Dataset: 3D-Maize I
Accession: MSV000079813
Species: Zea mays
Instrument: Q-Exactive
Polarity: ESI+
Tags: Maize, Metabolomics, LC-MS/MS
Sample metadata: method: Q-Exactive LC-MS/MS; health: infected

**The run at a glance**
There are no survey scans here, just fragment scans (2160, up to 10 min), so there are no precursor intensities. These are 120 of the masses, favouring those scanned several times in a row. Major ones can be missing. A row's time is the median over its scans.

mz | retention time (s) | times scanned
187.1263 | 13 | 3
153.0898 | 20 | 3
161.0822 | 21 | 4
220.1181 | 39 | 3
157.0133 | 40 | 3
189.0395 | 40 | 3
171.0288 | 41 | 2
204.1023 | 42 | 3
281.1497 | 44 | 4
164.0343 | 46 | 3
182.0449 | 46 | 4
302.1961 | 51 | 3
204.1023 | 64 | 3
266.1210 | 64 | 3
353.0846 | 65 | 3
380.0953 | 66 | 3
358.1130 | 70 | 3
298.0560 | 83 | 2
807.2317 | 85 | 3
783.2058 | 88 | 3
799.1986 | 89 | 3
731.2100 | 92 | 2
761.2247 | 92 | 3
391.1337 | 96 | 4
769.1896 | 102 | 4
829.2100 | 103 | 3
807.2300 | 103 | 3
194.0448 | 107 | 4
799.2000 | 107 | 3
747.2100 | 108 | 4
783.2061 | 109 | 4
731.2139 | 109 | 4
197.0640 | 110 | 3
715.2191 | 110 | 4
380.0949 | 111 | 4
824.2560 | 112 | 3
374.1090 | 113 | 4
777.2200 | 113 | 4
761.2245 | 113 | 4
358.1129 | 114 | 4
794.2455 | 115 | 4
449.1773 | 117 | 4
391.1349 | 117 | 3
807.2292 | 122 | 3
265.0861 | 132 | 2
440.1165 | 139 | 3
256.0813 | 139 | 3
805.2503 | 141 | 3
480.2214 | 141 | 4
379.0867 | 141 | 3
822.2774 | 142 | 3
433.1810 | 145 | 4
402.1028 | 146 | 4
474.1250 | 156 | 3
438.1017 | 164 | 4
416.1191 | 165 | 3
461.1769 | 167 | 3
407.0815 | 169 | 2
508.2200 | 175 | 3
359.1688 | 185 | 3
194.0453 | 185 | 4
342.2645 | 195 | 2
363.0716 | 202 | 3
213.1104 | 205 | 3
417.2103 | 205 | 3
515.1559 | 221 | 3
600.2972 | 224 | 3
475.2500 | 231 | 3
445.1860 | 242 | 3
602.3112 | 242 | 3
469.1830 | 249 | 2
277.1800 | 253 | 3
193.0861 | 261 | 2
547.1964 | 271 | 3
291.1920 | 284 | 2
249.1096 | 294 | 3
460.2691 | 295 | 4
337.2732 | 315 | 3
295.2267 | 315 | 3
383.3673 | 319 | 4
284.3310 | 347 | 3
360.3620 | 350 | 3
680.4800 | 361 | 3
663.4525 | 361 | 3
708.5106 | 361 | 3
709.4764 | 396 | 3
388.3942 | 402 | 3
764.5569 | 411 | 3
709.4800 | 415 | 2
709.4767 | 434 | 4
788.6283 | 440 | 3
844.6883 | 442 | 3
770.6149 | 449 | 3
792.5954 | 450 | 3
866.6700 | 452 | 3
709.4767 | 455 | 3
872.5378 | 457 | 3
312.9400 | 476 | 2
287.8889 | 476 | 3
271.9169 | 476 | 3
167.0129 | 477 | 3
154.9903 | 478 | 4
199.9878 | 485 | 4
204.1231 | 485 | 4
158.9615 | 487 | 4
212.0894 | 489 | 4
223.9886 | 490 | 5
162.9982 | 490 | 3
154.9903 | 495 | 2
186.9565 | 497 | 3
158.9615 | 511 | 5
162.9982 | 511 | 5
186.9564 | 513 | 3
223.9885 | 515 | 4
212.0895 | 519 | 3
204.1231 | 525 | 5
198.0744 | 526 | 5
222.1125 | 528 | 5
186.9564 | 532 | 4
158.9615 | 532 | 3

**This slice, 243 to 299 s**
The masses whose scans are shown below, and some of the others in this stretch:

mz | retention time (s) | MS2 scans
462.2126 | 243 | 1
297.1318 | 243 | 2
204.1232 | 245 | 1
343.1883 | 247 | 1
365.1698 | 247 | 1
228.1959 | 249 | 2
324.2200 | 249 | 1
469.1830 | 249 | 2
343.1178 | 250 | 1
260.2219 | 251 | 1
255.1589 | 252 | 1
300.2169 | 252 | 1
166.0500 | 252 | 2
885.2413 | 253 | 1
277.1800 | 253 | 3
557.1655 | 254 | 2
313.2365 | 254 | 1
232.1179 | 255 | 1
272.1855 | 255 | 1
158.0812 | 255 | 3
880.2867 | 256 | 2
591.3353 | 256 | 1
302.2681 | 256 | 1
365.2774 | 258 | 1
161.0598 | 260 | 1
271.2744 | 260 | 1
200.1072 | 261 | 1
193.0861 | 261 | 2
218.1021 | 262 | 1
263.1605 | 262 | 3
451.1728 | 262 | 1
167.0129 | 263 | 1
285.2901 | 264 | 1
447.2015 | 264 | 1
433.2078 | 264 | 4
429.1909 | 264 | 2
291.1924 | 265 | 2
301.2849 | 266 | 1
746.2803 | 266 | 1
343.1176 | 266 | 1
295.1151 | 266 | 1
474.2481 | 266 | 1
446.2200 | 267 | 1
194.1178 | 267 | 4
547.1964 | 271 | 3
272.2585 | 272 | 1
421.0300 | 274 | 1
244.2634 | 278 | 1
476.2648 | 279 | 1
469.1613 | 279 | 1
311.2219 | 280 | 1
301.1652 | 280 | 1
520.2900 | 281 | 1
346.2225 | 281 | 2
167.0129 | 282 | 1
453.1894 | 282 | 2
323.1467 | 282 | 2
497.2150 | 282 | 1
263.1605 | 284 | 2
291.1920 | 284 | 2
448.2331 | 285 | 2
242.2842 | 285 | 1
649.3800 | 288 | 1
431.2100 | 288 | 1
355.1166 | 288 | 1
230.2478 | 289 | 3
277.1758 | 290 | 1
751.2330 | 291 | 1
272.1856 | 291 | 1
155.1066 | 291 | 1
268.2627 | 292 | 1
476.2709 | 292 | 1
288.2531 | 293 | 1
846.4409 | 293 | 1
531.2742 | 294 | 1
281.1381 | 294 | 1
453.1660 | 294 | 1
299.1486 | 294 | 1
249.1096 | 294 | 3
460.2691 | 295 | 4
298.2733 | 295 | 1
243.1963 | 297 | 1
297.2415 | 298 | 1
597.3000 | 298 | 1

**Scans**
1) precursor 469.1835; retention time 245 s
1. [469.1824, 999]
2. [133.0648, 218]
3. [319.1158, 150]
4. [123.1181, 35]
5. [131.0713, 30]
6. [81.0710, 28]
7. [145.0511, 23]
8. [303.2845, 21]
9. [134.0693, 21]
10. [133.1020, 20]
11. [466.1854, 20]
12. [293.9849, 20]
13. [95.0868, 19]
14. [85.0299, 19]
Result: Ion formula probably C24H30NaO8+. Estimated probability 0.61.
Peak formulas, by exact mass:
81.0710: C6H9+
95.0868: C7H11+
123.1181: C9H15+
131.0713: C6H11O3+
133.0648: C9H9O+
133.1020: C10H13+
145.0511: C6H9O4+
319.1158: C15H20NaO6+
469.1824: C24H30NaO8+ (precursor)

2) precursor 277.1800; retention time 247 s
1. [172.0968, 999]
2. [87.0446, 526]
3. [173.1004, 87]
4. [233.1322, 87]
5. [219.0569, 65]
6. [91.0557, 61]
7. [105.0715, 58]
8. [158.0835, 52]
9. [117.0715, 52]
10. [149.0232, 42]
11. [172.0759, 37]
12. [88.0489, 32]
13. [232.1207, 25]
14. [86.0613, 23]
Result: Ion formula probably C17H25O3+. The call may need more than this one scan. Much of the strong signal is not assigned to this ion.

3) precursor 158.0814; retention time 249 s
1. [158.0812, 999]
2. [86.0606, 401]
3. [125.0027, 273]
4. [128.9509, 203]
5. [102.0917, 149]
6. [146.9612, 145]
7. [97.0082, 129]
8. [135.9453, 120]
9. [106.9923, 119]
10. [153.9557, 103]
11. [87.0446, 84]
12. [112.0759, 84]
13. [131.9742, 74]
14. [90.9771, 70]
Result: Ion formula probably C7H12NO3+. This ion alone may not settle the call.

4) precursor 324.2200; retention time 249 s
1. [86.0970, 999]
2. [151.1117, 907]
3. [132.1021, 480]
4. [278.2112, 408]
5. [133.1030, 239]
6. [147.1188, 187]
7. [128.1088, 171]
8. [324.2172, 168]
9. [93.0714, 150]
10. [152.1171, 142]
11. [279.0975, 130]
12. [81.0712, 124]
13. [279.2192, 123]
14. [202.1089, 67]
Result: Fragments with one fitting formula: 86.0970 C5H12N+, 81.0712 C6H9+. Possible markers: 86.0970 (leucine or isoleucine immonium). Ranked ion formulas (unconfirmed): C15H34NO4S+ 0.15.

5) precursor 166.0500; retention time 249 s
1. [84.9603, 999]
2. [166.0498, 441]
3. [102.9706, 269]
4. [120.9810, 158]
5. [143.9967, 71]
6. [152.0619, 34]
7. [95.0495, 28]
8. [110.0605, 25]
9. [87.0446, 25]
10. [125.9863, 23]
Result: Probably not a sample metabolite as such: calcium adduct ion, CaC2H12N3O3+. Estimated probability 0.59.

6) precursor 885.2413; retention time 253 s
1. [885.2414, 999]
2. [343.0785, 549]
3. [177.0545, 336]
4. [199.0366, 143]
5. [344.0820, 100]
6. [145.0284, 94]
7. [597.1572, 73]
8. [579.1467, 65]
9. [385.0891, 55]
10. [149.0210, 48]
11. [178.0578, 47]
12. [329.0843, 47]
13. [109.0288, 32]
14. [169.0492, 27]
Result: [M+Na]+ of C40H46O21: COc1cc(C=CC(=O)OCC2OC(COC(C)=O)(OC3OC(COC(C)=O)C(OC(C)=O)C(O)C3OC(C)=O)C(OC(=O)C=Cc3ccc(O)c(OC)c3)C2O)ccc1O, or an isomer much like it. Estimated probability 0.96. Class: Carboxylic acids and derivatives.
Chance of each structure for C40H46O21 [M+Na]+:
COc1cc(C=CC(=O)OCC2OC(COC(C)=O)(OC3OC(COC(C)=O)C(OC(C)=O)C(O)C3OC(C)=O)C(OC(=O)C=Cc3ccc(O)c(OC)c3)C2O)ccc1O: 0.17
COc1cc(C=CC(=O)OCC2OC(COC(C)=O)(OC3OC(COC(C)=O)C(O)C(OC(C)=O)C3OC(C)=O)C(OC(=O)C=Cc3ccc(O)c(OC)c3)C2O)ccc1O: 0.10
COc1cc(C=CC(=O)OCC2OC(COC(C)=O)(OC3OC(COC(C)=O)C(OC(C)=O)C(OC(C)=O)C3O)C(OC(=O)C=Cc3ccc(O)c(OC)c3)C2O)ccc1O: 0.06
COc1cc(C=CC(=O)OCC2OC(CO)(OC3OC(COC(C)=O)C(OC(C)=O)C(O)C3OC(C)=O)C(OC(=O)C=Cc3ccc(OC(C)=O)c(OC)c3)C2O)ccc1O (in silico): 0.04
something else: 0.63
Peak formulas, by exact mass:
109.0288: C6H5O2+
145.0284: C9H5O2+
149.0210: C6H6NaO3+
169.0492: C8H9O4+
177.0545: C10H9O3+
199.0366: C10H8NaO3+
329.0843: C12H18NaO9+
579.1467: C28H28NaO12+
597.1572: C28H30NaO13+
885.2414: C40H46NaO21+ (precursor)

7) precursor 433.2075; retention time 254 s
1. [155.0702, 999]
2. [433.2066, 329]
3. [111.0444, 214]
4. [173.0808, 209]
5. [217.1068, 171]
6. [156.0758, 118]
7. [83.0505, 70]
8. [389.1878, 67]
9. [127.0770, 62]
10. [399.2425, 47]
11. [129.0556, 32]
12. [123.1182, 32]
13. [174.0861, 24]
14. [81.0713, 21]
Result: Tentatively 1,4,7,14,17,20-hexaoxacyclohexacosane-8,13,21,26-tetrone, O=C1CCCCC(=O)OCCOCCOC(=O)CCCCC(=O)OCCOCCO1 (C20H32O10, [M+H]+). Estimated probability 0.66. Class: Carboxylic acids and derivatives.
Chance of each structure for C20H32O10 [M+H]+:
1,4,7,14,17,20-hexaoxacyclohexacosane-8,13,21,26-tetrone, O=C1CCCCC(=O)OCCOCCOC(=O)CCCCC(=O)OCCOCCO1: 0.66
something else: 0.34
Peak formulas, by exact mass:
83.0505: C5H7O+
111.0444: C6H7O2+
155.0702: C8H11O3+
173.0808: C8H13O4+
217.1068: C10H17O5+
433.2066: C20H33O10+ (precursor)

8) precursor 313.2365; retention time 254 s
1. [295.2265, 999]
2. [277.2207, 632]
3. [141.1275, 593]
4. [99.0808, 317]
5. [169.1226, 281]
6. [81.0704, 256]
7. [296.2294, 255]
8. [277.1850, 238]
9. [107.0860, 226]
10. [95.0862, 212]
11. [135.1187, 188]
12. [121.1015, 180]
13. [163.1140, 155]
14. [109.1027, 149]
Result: The ion is C18H33O4+. Estimated probability 1.00.
Peak formulas, by exact mass:
81.0704: C6H9+
95.0862: C7H11+
99.0808: C6H11O+
107.0860: C8H11+
121.1015: C9H13+
141.1275: C9H17O+
169.1226: C10H17O2+
295.2265: C18H31O3+

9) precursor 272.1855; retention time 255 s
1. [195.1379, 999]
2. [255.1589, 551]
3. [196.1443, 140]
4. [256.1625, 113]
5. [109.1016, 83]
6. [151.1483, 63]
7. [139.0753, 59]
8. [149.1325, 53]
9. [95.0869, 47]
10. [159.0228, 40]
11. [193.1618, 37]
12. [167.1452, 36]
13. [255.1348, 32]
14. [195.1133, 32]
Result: Likely formula C14H22O4 ([M+NH4]+, ion C14H26NO4+). Estimated probability 0.98.
Chance of each structure for C14H22O4 [M+NH4]+:
CCC1(C(C)C)OC(=O)C(=C(C)OC(C)=O)C1C: 0.17
CC(C)(C)CC(C)(C)C1=CC(=O)OC1CC(=O)O: 0.06
CCC1(CC)OC(=O)C(=C(C)OC(C)=O)C1(C)C: 0.05
something else: 0.72
Peak formulas, by exact mass:
95.0869: C7H11+
109.1016: C8H13+
139.0753: C8H11O2+
149.1325: C11H17+
151.1483: C11H19+
195.1379: C12H19O2+
255.1589: C14H23O4+

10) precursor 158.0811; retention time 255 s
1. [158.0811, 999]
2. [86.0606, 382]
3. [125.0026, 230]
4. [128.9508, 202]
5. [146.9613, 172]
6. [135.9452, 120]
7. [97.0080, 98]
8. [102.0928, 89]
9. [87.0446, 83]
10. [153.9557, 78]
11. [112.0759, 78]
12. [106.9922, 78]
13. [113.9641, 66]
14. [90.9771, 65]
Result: The ion is C7H12NO3+. This ion alone may not settle the call.

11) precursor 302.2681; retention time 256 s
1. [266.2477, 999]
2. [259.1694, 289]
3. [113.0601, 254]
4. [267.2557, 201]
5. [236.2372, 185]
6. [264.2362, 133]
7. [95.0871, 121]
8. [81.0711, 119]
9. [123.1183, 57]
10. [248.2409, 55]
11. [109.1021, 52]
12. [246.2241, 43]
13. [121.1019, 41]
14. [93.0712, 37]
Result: Likely formula C17H35NO3 ([M+H]+, ion C17H36NO3+). Estimated probability 0.94.
Peak formulas, by exact mass:
81.0711: C6H9+
109.1021: C8H13+
113.0601: C6H9O2+
121.1019: C9H13+
123.1183: C9H15+
236.2372: C16H30N+
266.2477: C17H32NO+

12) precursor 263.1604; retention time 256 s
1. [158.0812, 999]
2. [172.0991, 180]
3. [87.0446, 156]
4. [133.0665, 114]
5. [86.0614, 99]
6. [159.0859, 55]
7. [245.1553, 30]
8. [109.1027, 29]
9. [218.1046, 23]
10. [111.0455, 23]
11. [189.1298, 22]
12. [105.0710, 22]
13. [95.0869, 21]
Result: Ion formula probably C11H23N2O5+. A better scan would help confirm this. Estimated probability 0.78.
Peak formulas, by exact mass:
87.0446: C4H7O2+
158.0812: C7H12NO3+
172.0991: C11H12N2+•

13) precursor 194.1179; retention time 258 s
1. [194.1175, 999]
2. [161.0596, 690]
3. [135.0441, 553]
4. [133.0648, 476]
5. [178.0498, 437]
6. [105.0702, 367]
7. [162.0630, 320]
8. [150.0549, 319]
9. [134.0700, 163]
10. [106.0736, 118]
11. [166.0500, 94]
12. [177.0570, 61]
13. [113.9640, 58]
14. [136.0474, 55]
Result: The ion is C11H16NO2+.

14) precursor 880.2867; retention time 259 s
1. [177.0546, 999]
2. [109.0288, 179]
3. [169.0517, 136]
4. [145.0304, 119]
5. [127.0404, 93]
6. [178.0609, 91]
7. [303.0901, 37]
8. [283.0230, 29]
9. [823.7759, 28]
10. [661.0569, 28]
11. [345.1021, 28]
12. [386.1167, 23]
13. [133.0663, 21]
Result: Elutes with scan 6, and together they fit one molecule, C40H46O21, as [M+Na]+ there and [M+NH4]+ here. Without that clue: Tentatively COc1cc(C=CC(=O)OCC2OC(COC(C)=O)(OC3OC(COC(C)=O)C(O)C(OC(C)=O)C3OC(C)=O)C(OC(=O)C=Cc3ccc(O)c(OC)c3)C2O)ccc1O or a related isomer (C40H46O21, [M+NH4]+). Estimated probability 0.53. Class: Carboxylic acids and derivatives.
Peak formulas, by exact mass:
109.0288: C6H5O2+
127.0404: C6H7O3+
169.0517: C11H7NO+•
177.0546: C10H9O3+

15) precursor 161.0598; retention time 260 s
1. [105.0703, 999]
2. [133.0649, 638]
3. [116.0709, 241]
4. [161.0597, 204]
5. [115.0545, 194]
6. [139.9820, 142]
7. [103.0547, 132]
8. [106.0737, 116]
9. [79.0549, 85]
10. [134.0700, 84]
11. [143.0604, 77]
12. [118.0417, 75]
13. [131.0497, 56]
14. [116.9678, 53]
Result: The ion is C10H9O2+. Possibly formed in the source. Estimated probability 1.00.
Peak formulas, by exact mass:
79.0549: C6H7+
103.0547: C8H7+
105.0703: C8H9+
115.0545: C9H7+
131.0497: C9H7O+
133.0649: C9H9O+
161.0597: C10H9O2+ (precursor)

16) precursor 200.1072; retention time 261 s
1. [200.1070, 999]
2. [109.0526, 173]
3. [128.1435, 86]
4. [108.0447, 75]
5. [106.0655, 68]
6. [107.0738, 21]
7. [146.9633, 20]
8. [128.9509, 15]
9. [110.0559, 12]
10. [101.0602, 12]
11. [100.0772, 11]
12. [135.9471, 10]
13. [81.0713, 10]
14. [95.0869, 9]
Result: Likely formula C13H13NO ([M+H]+, ion C13H14NO+). Estimated probability 0.93. Class: Benzene and substituted derivatives.
Peak formulas, by exact mass:
95.0869: C7H11+
106.0655: C7H8N+
107.0738: C7H9N+•
108.0447: C6H6NO+
109.0526: C6H7NO+•
200.1070: C13H14NO+ (precursor)

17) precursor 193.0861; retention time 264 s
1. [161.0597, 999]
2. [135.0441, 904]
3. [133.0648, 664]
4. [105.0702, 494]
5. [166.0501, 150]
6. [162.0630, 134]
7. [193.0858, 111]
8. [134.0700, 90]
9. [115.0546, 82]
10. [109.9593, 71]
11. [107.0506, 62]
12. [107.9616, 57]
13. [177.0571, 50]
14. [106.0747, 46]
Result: The ion is C11H13O3+. Estimated probability 1.00. Class: Phenols.
Peak formulas, by exact mass:
105.0702: C8H9+
115.0546: C9H7+
133.0648: C9H9O+
135.0441: C8H7O2+
161.0597: C10H9O2+
193.0858: C11H13O3+ (precursor)

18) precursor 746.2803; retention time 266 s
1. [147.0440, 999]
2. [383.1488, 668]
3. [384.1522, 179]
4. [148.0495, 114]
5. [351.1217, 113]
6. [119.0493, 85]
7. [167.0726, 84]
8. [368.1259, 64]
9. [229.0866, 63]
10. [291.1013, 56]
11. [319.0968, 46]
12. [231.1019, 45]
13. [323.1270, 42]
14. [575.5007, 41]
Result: Likely formula C40H40O13 ([M+NH4]+, ion C40H44NO13+). Estimated probability 0.99.
Peak formulas, by exact mass:
119.0493: C8H7O+
147.0440: C9H7O2+
229.0866: C14H13O3+
231.1019: C14H15O3+
291.1013: C19H15O3+
319.0968: C20H15O4+
323.1270: C20H19O4+
351.1217: C21H19O5+
383.1488: C22H23O6+

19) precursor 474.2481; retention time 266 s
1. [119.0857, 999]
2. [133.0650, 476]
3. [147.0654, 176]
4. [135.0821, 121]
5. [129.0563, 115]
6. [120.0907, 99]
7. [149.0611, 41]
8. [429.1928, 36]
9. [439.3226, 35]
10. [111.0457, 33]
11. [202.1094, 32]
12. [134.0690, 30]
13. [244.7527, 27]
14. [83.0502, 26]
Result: Best formula C25H33N5O3 as [M+Na]+; not identified further.
Peak formulas, by exact mass:
119.0857: C9H11+
129.0563: C7H8NNa+•
133.0650: C9H9O+
147.0654: C5H8N4Na+
149.0611: C9H9O2+

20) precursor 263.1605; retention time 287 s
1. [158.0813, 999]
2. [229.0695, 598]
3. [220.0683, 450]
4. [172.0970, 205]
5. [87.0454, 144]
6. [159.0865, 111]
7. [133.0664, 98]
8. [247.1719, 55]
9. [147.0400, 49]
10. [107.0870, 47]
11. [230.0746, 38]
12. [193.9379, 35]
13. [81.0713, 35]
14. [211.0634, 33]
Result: Ion formula probably C11H23N2O5+. A better scan would help confirm this.

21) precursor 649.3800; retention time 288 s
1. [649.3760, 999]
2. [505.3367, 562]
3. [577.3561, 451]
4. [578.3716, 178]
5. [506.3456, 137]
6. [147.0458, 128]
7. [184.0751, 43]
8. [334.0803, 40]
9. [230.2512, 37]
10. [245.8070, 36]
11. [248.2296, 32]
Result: Ion formula probably C30H58NaO13+. This ion alone may not settle the call. Estimated probability 0.50.
Peak formulas, by exact mass:
577.3561: C27H54NaO11+
649.3760: C30H58NaO13+ (precursor)

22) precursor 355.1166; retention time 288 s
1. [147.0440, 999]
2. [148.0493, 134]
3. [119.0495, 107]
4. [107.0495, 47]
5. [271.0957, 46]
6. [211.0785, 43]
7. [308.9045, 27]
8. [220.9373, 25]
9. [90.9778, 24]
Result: Likely formula C20H18O6 ([M+H]+, ion C20H19O6+). Estimated probability 0.86.
Peak formulas, by exact mass:
107.0495: C7H7O+
119.0495: C8H7O+
147.0440: C9H7O2+
271.0957: C16H15O4+

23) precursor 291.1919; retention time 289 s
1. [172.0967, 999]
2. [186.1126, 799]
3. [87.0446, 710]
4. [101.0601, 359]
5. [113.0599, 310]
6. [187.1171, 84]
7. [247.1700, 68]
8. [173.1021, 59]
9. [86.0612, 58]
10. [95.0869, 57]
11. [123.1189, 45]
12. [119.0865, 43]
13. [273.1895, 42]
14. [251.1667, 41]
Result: Fragments with one fitting formula: 87.0446 C4H7O2+, 86.0612 C4H8NO+. Ranked ion formulas (unconfirmed): C13H27N2O5+ 0.20.

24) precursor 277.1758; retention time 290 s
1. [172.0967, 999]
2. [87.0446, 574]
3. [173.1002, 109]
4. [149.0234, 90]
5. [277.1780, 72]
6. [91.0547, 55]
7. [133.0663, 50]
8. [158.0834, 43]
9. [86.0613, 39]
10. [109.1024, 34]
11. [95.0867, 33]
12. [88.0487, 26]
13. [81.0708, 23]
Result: Ion formula probably C12H25N2O5+. Estimated probability 0.90.
Peak formulas, by exact mass:
87.0446: C4H7O2+
91.0547: C7H7+
149.0234: C8H5O3+
172.0967: C8H14NO3+
277.1780: C12H25N2O5+ (precursor)

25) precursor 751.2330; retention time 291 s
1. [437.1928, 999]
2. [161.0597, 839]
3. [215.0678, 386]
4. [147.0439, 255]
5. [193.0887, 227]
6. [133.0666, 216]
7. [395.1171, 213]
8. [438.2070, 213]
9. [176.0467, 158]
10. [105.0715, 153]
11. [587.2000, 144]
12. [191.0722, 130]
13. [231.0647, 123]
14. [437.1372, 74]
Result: Likely formula C40H40O13 ([M+Na]+, ion C40H40NaO13+). Estimated probability 0.94.
Peak formulas, by exact mass:
147.0439: C9H7O2+
161.0597: C10H9O2+
176.0467: C10H8O3+•
191.0722: C11H11O3+
215.0678: C11H12NaO3+
395.1171: C13H24NaO12+

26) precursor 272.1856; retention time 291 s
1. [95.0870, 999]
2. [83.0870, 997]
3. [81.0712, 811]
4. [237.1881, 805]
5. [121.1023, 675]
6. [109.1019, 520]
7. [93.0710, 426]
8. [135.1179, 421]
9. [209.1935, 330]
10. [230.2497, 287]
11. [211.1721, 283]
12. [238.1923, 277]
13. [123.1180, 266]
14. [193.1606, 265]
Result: Ion formula probably C14H26NO4+. A better scan would help confirm this.

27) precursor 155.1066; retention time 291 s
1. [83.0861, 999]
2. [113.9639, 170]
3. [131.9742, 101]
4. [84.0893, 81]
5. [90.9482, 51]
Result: The ion is C9H15O2+. Estimated probability 0.97.
Chance of each structure for C9H14O2 [M+H]+:
[(E)-hex-3-enyl] prop-2-enoate, C=CC(=O)OCCC=CCC: 0.21
something else: 0.79
Peak formulas, by exact mass:
83.0861: C6H11+

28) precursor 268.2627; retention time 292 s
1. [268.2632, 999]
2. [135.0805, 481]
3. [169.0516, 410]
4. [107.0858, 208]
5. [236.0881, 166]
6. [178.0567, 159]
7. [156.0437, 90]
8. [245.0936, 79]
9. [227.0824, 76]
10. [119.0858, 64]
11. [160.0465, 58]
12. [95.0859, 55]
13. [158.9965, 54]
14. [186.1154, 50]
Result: Ion formula probably C17H34NO+. Possibly formed in the source.

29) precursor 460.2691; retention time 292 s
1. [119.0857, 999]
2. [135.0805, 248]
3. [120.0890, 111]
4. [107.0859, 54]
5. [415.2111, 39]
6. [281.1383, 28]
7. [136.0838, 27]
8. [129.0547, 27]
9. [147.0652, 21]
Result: Fragments with one fitting formula: 119.0857 C9H11+, 107.0859 C8H11+. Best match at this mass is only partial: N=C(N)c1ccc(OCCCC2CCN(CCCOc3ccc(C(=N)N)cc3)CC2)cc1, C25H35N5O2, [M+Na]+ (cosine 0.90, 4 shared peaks).

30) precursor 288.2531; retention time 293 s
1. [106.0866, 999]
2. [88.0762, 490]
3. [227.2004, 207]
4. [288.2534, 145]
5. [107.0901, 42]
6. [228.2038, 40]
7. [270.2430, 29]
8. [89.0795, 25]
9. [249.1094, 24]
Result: [M+H]+ of C16H33NO3: Lauryl diethanolamide, CCCCCCCCCCCC(=O)N(CCO)CCO, or an isomer much like it. Estimated probability 0.99. Class: Fatty Acyls.
Chance of each structure for C16H33NO3 [M+H]+:
Lauryl diethanolamide, CCCCCCCCCCCC(=O)N(CCO)CCO: 0.16
something else: 0.84
Peak formulas, by exact mass:
88.0762: C4H10NO+
106.0866: C4H12NO2+
227.2004: C14H27O2+
288.2534: C16H34NO3+ (precursor)

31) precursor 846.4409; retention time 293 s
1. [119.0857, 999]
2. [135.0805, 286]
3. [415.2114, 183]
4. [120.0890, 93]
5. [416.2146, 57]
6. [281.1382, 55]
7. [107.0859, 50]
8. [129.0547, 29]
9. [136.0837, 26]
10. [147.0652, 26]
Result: Fragments with one fitting formula: 119.0857 C9H11+, 107.0859 C8H11+.

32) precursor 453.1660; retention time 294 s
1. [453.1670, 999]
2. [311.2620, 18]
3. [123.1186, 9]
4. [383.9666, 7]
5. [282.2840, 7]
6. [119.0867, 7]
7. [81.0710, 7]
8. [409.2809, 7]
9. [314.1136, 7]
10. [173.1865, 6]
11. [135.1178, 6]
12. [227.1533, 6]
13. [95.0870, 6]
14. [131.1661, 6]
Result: Ion formula probably C24H30KO6+. A better scan would help confirm this.

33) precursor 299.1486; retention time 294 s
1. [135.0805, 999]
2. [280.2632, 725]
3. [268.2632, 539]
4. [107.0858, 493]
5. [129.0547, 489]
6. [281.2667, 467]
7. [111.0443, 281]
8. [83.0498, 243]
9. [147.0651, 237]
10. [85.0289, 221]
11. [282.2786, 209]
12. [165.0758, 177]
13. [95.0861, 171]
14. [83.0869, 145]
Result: Likely formula C15H22O6 ([M+H]+, ion C15H23O6+). A better scan would help confirm this. Estimated probability 0.90.
Chance of each structure for C15H22O6 [M+H]+:
Cc1ccc(C2OCC(O)C(C(O)C(O)CO)O2)cc1C: 0.12
Cc1ccc(C2OC(CO)C(O)C(C(O)CO)O2)cc1C: 0.10
Cc1ccc(C2OCC(O)C(C(O)C(O)CO)O2)c(C)c1: 0.05
something else: 0.73
Peak formulas, by exact mass:
83.0498: C5H7O+
83.0869: C6H11+
85.0289: C4H5O2+
95.0861: C7H11+
107.0858: C8H11+
111.0443: C6H7O2+
129.0547: C6H9O3+
135.0805: C9H11O+
147.0651: C6H11O4+
165.0758: C6H13O5+

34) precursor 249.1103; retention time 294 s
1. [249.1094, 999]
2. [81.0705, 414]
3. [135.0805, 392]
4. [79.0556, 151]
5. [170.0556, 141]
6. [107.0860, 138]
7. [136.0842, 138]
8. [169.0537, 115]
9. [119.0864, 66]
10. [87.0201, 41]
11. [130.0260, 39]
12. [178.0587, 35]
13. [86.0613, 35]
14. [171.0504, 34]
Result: Ion formula probably C12H18NaO4+. Estimated probability 0.56.
Peak formulas, by exact mass:
81.0705: C6H9+
107.0860: C8H11+
119.0864: C9H11+
135.0805: C9H11O+
249.1094: C12H18NaO4+ (precursor)

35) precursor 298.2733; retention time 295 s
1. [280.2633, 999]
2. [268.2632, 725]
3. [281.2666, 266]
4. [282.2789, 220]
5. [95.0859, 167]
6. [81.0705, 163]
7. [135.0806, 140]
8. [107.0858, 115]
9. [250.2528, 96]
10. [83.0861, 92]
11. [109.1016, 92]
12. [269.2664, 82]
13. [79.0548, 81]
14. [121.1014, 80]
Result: Likely formula C18H35NO2 ([M+H]+, ion C18H36NO2+). Estimated probability 0.84.
Peak formulas, by exact mass:
79.0548: C6H7+
81.0705: C6H9+
83.0861: C6H11+
95.0859: C7H11+
107.0858: C8H11+
109.1016: C8H13+
121.1014: C9H13+
135.0806: C9H11O+
250.2528: C17H32N+
268.2632: C17H34NO+
280.2633: C18H34NO+

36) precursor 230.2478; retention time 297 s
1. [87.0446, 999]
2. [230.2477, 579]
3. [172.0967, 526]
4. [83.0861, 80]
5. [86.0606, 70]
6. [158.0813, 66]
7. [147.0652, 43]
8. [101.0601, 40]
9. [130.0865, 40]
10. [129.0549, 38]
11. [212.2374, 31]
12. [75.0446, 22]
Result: Ion formula probably C14H32NO+. The call may need more than this one scan. Much of the strong signal is not assigned to this ion.

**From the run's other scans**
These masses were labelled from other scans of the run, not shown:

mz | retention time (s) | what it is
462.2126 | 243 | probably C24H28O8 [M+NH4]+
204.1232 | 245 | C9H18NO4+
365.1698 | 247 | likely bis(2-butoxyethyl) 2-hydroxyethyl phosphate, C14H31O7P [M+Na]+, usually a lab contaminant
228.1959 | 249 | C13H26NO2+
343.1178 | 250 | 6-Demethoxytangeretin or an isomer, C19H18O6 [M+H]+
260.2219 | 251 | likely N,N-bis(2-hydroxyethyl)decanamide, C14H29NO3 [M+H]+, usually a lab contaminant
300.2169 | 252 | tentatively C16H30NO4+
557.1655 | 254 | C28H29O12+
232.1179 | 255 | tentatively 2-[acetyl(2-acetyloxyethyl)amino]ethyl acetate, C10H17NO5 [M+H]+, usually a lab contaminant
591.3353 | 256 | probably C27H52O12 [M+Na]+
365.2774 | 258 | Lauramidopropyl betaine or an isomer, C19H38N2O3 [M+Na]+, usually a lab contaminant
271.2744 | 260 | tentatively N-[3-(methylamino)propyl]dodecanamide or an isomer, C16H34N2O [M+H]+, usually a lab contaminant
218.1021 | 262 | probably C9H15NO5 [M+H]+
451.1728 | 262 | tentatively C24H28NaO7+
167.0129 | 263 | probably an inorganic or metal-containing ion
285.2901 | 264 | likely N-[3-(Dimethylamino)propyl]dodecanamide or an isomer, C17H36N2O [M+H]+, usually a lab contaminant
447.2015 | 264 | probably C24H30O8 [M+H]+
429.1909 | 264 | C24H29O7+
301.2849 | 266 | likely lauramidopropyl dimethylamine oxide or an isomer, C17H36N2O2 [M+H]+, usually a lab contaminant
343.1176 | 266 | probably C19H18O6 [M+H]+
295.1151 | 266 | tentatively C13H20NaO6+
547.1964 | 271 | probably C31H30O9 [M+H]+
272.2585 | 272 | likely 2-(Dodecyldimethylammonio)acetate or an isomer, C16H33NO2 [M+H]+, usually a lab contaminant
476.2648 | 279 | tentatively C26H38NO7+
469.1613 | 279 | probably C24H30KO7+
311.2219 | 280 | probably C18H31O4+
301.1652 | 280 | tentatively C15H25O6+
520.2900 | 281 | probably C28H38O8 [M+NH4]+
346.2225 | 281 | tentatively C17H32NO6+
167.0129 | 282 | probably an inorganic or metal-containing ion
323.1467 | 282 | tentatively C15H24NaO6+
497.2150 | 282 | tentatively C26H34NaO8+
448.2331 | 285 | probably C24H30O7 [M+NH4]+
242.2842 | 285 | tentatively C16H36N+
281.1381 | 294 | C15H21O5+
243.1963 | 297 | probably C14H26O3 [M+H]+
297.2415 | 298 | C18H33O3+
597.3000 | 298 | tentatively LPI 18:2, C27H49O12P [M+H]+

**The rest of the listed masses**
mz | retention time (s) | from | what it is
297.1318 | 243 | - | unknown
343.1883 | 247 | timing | probably [M+H]+ of the molecule that gives 365.1698 (likely bis(2-butoxyethyl) 2-hydroxyethyl phosphate), usually a lab contaminant
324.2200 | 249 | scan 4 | unknown
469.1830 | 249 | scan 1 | tentatively C24H30NaO8+
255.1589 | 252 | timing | probably [M+H]+ of the molecule that gives 272.1855 (C14H22O4)
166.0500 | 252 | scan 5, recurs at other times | probably a calcium adduct ion (perhaps background, or a peak's tail)
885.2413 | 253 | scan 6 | COc1cc(C=CC(=O)OCC2OC(COC(C)=O)(OC3OC(COC(C)=O)C(OC(C)=O)C(O)C3OC(C)=O)C(OC(=O)C=Cc3ccc(O)c(OC)c3)C2O)ccc1O or an isomer, C40H46O21 [M+Na]+
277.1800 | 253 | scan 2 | tentatively C17H25O3+ (the spectrum may be mixed)
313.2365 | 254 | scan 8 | C18H33O4+
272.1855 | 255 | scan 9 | probably C14H22O4 [M+NH4]+
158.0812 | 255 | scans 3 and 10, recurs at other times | tentatively C7H12NO3+ (perhaps background, or a peak's tail)
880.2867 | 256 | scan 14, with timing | tentatively COc1cc(C=CC(=O)OCC2OC(COC(C)=O)(OC3OC(COC(C)=O)C(O)C(OC(C)=O)C3OC(C)=O)C(OC(=O)C=Cc3ccc(O)c(OC)c3)C2O)ccc1O or an isomer, C40H46O21 [M+NH4]+, though it may just be [M+NH4]+ of the molecule that gives 885.2413 (C40H46O21)
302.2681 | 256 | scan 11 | probably C17H35NO3 [M+H]+
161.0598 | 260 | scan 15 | C10H9O2+
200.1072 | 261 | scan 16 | probably C13H13NO [M+H]+
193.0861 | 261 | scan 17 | C11H13O3+
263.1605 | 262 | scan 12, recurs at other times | tentatively C11H23N2O5+ (perhaps background, or a peak's tail)
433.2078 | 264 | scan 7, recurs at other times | tentatively 1,4,7,14,17,20-hexaoxacyclohexacosane-8,13,21,26-tetrone, C20H32O10 [M+H]+, usually a lab contaminant (perhaps background, or a peak's tail)
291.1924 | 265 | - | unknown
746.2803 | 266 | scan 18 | probably C40H40O13 [M+NH4]+
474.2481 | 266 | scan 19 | probably C25H33N5O3 [M+Na]+
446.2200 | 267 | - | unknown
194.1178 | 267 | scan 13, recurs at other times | probably C11H16NO2+ (perhaps background, or a peak's tail)
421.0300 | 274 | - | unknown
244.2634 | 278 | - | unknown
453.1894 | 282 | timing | probably [M+Na]+ of the molecule that gives 448.2331 (C24H30O7)
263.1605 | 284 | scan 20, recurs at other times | tentatively C11H23N2O5+ (perhaps background, or a peak's tail)
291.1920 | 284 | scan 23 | unknown
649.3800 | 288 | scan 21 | tentatively C30H58NaO13+
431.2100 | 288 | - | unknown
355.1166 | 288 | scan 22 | probably C20H18O6 [M+H]+
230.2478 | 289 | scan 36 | tentatively C14H32NO+ (the spectrum may be mixed)
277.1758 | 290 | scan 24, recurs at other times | tentatively C12H25N2O5+ (perhaps background, or a peak's tail)
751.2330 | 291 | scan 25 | probably C40H40O13 [M+Na]+
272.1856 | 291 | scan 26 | tentatively C14H26NO4+
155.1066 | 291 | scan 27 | C9H15O2+
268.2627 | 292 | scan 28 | tentatively C17H34NO+
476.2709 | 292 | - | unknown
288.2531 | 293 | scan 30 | Lauryl diethanolamide or an isomer, C16H33NO3 [M+H]+, usually a lab contaminant
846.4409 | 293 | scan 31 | unknown
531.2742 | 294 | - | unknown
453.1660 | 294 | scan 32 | tentatively C24H30KO6+
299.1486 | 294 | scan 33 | probably C15H22O6 [M+H]+
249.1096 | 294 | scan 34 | tentatively C12H18NaO4+
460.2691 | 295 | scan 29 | unknown
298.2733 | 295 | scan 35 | probably C18H35NO2 [M+H]+

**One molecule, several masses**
- At 247 s, 2 masses probably come from one molecule, likely bis(2-butoxyethyl) 2-hydroxyethyl phosphate (C14H31O7P), usually a lab contaminant: 365.1698 [M+Na]+ and 343.1883 [M+H]+.
- At 255 s, 2 masses probably come from one molecule, C14H22O4: 272.1855 [M+NH4]+ and 255.1589 [M+H]+.
- At 285 s, 2 masses probably come from one molecule, C24H30O7: 448.2331 [M+NH4]+ and 453.1894 [M+Na]+.